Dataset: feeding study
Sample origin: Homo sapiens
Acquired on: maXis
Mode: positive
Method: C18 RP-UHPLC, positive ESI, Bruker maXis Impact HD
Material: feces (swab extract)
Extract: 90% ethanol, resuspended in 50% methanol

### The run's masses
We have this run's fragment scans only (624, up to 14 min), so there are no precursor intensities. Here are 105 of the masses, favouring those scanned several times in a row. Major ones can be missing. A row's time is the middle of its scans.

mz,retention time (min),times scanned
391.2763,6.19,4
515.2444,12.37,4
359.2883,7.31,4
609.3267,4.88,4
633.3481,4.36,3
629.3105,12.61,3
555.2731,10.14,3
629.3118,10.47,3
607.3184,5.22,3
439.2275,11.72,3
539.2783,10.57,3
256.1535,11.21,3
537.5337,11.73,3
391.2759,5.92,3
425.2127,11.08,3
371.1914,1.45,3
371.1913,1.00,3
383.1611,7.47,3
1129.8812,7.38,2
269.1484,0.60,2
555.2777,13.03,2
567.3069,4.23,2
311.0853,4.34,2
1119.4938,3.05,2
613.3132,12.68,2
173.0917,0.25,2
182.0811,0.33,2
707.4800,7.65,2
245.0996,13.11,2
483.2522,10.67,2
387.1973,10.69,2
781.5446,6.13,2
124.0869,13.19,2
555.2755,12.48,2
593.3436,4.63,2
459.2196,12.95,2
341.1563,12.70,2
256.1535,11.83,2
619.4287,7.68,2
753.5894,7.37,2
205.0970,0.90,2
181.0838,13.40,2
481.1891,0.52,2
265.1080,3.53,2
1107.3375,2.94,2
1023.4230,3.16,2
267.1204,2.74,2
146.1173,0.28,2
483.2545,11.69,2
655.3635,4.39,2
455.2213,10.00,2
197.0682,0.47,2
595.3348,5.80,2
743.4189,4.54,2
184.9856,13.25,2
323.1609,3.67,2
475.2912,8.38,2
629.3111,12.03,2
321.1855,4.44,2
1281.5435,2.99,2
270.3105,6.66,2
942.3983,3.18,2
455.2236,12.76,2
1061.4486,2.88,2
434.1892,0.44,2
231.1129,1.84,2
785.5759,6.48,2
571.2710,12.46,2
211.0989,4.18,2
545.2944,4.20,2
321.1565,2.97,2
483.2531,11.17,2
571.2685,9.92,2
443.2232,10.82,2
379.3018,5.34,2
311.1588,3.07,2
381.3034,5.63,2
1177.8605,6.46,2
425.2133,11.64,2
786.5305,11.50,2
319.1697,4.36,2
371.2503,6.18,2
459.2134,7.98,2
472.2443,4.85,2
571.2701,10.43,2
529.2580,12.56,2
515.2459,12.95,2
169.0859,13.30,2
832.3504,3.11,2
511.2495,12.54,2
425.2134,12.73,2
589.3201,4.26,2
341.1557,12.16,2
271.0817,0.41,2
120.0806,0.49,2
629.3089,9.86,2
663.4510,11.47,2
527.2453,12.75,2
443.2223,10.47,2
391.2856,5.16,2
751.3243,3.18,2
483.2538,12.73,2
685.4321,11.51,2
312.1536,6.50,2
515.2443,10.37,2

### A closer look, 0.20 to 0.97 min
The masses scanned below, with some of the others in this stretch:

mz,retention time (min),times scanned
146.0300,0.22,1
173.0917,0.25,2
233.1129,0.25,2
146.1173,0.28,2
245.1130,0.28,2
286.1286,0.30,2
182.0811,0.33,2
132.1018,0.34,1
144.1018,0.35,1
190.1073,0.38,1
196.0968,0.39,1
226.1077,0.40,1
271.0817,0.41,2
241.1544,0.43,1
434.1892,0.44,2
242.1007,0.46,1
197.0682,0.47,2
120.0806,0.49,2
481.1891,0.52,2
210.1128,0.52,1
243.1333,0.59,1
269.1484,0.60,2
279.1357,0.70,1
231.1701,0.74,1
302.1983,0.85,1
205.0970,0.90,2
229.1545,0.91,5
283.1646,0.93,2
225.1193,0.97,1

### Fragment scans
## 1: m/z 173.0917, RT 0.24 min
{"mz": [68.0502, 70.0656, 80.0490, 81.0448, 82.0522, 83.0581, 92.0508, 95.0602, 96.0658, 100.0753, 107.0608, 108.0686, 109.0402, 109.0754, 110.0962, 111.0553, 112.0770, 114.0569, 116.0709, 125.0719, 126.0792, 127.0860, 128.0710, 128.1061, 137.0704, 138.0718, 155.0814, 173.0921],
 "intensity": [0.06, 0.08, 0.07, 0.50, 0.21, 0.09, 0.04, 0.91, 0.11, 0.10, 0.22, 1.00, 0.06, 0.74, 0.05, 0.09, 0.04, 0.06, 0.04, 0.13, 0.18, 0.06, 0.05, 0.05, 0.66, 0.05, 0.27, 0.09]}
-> Assigned ions: 137.0704 C7H9N2O+, 109.0754 C6H9N2+, 95.0602 C5H7N2+. [M+H]+ of C7H12N2O3; best candidate, uncertain: 4-(1H-imidazol-5-yl)butane-1,2,3-triol, OCC(O)C(O)Cc1cnc[nH]1. (p = 0.58).
Chance of each structure for C7H12N2O3 [M+H]+: 4-(1H-imidazol-5-yl)butane-1,2,3-triol, OCC(O)C(O)Cc1cnc[nH]1 (58%); something else (42%)

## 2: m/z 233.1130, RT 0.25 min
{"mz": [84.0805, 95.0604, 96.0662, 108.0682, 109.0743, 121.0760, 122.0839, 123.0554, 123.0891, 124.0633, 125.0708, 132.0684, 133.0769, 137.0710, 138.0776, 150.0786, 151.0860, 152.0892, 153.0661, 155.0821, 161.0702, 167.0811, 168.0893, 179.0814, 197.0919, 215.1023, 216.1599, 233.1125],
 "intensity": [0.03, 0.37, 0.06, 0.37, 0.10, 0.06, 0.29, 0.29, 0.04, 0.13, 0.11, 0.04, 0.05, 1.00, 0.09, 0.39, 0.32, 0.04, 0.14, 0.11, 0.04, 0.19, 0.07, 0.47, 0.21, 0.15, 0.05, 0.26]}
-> Likely formula C9H16N2O5 ([M+H]+, ion C9H17N2O5+). (p = 0.94).
Chance of each structure for C9H16N2O5 [M+H]+: CC(O)c1ncc(C(O)C(O)C(O)CO)[nH]1 (45%); something else (55%)

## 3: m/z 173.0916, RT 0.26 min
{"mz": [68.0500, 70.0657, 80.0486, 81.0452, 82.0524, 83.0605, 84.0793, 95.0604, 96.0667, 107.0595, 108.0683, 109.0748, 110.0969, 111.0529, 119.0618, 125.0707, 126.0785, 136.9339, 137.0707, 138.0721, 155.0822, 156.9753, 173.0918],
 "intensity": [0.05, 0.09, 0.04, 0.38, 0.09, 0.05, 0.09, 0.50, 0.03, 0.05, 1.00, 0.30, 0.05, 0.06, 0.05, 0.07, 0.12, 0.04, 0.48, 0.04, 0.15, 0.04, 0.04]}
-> Fragments: 155.0822 C7H11N2O2+, 137.0707 C7H9N2O+, 109.0748 C6H9N2+, 95.0604 C5H7N2+, 84.0793 C5H10N+, 81.0452 C4H5N2+. Best ion formula, uncertain: C7H13N2O3+. (p = 0.65)

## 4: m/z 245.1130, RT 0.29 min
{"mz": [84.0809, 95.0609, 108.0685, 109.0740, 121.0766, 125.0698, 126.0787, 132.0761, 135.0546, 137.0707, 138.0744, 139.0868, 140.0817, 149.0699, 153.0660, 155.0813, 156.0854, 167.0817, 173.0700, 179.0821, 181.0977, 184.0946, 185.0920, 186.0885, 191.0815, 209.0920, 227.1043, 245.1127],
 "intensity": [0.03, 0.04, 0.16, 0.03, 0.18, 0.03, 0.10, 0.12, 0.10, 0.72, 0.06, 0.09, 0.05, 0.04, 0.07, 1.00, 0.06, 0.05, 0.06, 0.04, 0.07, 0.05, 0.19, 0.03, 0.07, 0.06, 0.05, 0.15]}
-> Likely formula C10H16N2O5 ([M+H]+, ion C10H17N2O5+). (p = 0.95)

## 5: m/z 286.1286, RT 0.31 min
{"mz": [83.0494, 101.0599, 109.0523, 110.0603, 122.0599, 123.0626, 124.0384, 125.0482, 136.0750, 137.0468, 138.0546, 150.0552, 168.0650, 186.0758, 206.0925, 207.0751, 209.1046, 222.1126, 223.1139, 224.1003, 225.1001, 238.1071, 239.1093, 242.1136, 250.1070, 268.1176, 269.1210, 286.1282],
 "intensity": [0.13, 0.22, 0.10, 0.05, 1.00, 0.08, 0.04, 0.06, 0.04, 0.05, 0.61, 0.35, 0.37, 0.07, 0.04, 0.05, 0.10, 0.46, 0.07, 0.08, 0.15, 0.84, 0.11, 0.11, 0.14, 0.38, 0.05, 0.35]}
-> Likely formula C13H19NO6 ([M+H]+, ion C13H20NO6+). (p = 0.82)

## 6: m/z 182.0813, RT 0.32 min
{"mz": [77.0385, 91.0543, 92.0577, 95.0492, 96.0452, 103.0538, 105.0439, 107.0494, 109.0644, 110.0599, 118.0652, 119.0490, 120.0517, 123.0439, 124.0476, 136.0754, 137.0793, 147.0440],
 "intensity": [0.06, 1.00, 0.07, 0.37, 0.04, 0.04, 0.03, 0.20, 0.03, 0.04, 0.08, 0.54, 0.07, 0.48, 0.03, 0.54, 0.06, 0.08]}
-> [M+H]+, C9H11NO3, OC(=O)C(N)Cc1ccc(O)cc1, Tyrosine [level 2] No standard was run, so an isomer is possible. Belongs to Organic acids and derivatives / Carboxylic acids and derivatives.

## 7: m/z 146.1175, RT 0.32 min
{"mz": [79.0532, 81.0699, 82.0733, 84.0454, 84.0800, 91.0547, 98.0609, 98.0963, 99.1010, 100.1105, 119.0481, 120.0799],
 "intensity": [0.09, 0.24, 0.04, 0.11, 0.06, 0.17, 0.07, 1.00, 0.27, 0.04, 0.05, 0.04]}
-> Composition C7H16NO2+; not identified further. (p = 1.00)

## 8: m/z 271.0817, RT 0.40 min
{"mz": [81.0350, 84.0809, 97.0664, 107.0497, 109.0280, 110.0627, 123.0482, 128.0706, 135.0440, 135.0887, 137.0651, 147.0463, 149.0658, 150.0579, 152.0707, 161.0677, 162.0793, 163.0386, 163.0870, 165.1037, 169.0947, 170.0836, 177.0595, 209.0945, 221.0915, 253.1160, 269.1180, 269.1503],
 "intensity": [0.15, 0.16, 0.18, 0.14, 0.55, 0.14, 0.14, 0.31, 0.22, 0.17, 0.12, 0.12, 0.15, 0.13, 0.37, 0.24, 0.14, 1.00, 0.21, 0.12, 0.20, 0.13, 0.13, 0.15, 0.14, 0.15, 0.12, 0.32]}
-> Ranked ion formulas (unconfirmed): C13H11N4O3+, score 0.18. Precursor loses C6H10O5 to 109.0280. Small ions: 84.0809 C5H10N+, 81.0350 C5H5O+.

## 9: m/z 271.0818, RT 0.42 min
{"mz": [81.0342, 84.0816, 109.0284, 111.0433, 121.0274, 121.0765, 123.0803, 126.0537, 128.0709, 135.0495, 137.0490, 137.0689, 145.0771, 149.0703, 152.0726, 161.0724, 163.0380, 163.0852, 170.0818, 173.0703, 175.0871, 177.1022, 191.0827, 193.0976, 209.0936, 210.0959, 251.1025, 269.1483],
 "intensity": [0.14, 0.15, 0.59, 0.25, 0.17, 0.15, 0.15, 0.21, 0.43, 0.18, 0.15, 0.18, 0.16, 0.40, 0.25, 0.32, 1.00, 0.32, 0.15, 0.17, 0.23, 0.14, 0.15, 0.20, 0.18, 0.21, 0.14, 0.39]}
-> Precursor loses C6H10O5 to 109.0284. Small ions: 84.0816 C5H10N+.

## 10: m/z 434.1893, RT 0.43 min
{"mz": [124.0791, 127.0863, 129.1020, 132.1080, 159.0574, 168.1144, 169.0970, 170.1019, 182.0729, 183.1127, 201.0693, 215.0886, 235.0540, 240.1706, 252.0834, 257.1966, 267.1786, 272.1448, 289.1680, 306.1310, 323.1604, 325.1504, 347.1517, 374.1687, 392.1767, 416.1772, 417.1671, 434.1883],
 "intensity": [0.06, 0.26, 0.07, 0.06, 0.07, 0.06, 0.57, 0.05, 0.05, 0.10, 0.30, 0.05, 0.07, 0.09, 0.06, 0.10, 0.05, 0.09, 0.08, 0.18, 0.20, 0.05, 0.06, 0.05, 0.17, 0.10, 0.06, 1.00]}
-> Likely formula C17H31N5O4S2 ([M+H]+, ion C17H32N5O4S2+). This scan alone may not settle the call. (p = 0.77)

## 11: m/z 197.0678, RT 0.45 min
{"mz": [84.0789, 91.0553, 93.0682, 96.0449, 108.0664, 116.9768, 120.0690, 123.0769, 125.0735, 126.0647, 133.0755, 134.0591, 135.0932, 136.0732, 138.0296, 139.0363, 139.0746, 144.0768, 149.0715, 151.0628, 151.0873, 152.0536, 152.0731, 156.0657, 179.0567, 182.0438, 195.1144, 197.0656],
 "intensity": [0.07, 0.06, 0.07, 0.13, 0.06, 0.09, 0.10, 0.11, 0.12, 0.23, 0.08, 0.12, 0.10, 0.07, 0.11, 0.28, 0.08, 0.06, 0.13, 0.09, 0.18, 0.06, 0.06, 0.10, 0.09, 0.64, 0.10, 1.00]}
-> Ranked ion formulas (unconfirmed): C7H9N4O3+, score 0.88. Top candidate: [M+H]+ of C7H8N4O3. Precursor loses H2O to 179.0567, CH2O2 to 151.0628.

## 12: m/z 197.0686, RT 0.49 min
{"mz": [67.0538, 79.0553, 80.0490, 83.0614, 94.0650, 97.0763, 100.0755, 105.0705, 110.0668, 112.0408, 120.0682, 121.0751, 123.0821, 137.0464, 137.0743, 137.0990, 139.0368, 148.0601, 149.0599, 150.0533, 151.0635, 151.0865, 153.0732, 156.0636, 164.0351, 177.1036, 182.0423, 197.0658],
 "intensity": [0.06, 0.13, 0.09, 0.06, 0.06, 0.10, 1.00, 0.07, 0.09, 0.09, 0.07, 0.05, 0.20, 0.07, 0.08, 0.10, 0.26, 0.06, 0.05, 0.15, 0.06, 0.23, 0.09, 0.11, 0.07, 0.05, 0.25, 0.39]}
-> Small ions: 97.0763 C5H9N2+, 83.0614 C4H7N2+, 79.0553 C6H7+.

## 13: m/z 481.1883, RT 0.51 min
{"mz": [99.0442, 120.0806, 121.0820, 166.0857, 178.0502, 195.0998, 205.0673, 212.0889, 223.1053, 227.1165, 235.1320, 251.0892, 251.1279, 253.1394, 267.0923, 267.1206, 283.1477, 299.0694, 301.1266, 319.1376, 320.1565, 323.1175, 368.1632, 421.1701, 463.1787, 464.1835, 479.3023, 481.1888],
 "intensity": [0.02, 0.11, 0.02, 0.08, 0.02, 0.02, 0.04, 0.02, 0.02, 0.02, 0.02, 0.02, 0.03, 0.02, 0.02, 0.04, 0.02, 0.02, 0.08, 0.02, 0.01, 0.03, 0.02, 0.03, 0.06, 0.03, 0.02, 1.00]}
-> Precursor loses H2O to 463.1787, C6H10O5 to 319.1376, C6H12O6 to 301.1266.

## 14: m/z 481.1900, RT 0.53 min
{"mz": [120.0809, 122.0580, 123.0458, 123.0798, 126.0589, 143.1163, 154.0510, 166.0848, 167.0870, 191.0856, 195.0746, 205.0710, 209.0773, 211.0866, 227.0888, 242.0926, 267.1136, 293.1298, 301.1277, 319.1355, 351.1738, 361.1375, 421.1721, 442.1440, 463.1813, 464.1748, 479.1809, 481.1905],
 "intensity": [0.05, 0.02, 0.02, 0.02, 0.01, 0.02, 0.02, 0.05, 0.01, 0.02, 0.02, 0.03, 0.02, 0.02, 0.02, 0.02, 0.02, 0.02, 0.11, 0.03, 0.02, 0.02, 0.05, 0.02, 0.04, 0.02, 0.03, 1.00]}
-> Precursor loses H2O to 463.1813, C6H10O5 to 319.1355, C6H12O6 to 301.1277. Small ions: 120.0809 C8H10N+.

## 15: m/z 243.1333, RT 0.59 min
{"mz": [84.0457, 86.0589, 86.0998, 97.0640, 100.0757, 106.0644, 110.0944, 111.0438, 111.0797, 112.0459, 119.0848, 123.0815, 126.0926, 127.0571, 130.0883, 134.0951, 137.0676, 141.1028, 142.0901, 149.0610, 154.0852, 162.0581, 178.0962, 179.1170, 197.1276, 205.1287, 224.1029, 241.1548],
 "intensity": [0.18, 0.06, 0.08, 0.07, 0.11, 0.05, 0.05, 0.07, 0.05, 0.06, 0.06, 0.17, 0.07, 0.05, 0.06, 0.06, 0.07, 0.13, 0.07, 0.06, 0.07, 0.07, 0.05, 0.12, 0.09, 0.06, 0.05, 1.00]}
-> Composition C11H19N2O4+; not identified further. This scan alone may not settle the call. Much of the strong signal is not assigned to this ion.

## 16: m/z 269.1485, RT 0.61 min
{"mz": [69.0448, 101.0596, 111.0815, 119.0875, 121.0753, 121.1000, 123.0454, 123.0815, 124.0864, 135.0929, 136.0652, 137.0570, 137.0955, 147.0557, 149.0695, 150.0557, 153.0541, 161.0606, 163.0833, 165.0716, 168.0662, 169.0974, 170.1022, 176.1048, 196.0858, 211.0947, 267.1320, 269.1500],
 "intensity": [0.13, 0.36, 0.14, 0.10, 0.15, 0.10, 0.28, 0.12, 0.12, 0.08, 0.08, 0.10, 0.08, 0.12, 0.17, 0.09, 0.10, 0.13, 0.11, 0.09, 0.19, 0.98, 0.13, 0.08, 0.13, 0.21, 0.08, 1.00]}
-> Best ion formula, uncertain: C13H21N2O4+. This scan alone may not settle the call. (p = 0.76).
Chance of each structure for C13H21N2O4 [M]+: O=C(O)CCCCn1cc[n+](CCCCC(=O)O)c1 (in silico) (10%); something else (90%)

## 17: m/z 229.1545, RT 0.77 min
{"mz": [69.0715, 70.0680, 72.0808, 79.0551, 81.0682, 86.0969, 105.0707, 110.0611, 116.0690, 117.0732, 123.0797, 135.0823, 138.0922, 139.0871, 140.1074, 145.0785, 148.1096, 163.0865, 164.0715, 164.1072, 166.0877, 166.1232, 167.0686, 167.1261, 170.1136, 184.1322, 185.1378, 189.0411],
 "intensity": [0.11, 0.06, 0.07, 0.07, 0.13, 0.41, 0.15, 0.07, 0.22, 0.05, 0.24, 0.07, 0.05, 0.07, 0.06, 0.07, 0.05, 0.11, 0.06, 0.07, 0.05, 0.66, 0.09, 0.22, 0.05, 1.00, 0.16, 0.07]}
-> Likely formula C11H20N2O3 ([M+H]+, ion C11H21N2O3+). (p = 0.81)

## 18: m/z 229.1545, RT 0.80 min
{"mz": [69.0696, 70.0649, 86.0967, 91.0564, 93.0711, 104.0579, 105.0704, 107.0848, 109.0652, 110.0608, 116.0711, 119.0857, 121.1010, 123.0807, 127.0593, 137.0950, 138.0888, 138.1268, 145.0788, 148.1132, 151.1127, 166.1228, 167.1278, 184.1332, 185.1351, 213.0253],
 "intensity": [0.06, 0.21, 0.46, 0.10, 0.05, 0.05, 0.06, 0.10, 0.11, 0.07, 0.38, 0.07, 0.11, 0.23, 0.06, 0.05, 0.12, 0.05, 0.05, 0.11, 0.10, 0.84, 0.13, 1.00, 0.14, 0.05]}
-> Likely formula C11H20N2O3 ([M+H]+, ion C11H21N2O3+). (p = 0.83) Likely class: Carboxylic acids and derivatives.

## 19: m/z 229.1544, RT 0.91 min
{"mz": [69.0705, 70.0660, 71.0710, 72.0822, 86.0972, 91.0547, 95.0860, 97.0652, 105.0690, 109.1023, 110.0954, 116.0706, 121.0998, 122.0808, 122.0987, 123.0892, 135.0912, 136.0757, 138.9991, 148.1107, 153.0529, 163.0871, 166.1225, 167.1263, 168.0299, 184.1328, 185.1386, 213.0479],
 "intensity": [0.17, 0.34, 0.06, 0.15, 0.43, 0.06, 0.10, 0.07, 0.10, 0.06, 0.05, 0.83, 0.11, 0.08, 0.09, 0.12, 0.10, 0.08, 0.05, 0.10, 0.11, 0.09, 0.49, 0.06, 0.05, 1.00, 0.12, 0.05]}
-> Likely formula C11H20N2O3 ([M+H]+, ion C11H21N2O3+). (p = 0.83) Likely class: Carboxylic acids and derivatives.

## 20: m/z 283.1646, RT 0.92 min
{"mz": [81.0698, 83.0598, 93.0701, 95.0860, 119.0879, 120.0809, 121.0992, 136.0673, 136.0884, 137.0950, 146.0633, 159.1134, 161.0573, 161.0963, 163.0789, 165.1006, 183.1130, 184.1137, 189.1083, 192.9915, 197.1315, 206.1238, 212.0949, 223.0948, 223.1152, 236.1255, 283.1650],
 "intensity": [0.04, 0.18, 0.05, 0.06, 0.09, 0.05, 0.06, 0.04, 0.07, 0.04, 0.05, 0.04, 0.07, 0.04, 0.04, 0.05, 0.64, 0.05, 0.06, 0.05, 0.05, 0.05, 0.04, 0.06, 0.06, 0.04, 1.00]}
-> Ranked ion formulas (unconfirmed): C14H23N2O4+, score 0.26. Small ions: 120.0809 C8H10N+, 95.0860 C7H11+, 93.0701 C7H9+.

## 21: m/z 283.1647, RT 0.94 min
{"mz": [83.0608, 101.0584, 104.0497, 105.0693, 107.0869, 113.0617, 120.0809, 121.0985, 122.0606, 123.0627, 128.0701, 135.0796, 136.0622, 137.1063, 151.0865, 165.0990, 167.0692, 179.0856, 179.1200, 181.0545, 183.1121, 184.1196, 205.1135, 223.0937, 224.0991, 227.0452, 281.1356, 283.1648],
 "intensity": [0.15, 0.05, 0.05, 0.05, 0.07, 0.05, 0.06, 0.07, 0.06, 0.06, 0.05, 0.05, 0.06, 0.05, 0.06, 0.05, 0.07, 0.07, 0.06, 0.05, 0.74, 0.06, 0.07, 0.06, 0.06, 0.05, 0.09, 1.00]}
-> Ranked ion formulas (unconfirmed): C14H23N2O4+, score 0.27. Small ions: 120.0809 C8H10N+, 107.0869 C8H11+, 104.0497 C7H6N+, 83.0608 C4H7N2+.

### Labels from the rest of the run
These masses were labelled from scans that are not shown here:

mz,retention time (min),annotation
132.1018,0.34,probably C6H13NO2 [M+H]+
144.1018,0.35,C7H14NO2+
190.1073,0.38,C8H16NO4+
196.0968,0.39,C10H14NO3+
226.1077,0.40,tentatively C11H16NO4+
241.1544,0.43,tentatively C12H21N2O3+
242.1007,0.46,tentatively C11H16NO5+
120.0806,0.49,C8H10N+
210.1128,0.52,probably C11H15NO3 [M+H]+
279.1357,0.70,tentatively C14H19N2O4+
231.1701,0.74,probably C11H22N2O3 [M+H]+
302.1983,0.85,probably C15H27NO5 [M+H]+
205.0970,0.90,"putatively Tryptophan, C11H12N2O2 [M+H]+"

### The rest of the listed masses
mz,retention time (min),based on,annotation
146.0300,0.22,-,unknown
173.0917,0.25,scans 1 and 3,"tentatively 4-(1H-imidazol-5-yl)butane-1,2,3-triol, C7H12N2O3 [M+H]+"
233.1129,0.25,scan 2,probably C9H16N2O5 [M+H]+
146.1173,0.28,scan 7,C7H16NO2+
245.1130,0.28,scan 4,probably C10H16N2O5 [M+H]+
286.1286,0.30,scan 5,probably C13H19NO6 [M+H]+
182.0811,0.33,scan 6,"putatively Tyrosine, C9H11NO3 [M+H]+"
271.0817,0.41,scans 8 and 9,unknown
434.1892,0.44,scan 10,probably C17H31N5O4S2 [M+H]+
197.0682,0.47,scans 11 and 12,unknown
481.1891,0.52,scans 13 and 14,unknown
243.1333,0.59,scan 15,probably C11H19N2O4+ (the spectrum may be mixed)
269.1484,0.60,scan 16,tentatively C13H21N2O4+
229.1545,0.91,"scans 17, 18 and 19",probably C11H20N2O3 [M+H]+
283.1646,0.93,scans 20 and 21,unknown
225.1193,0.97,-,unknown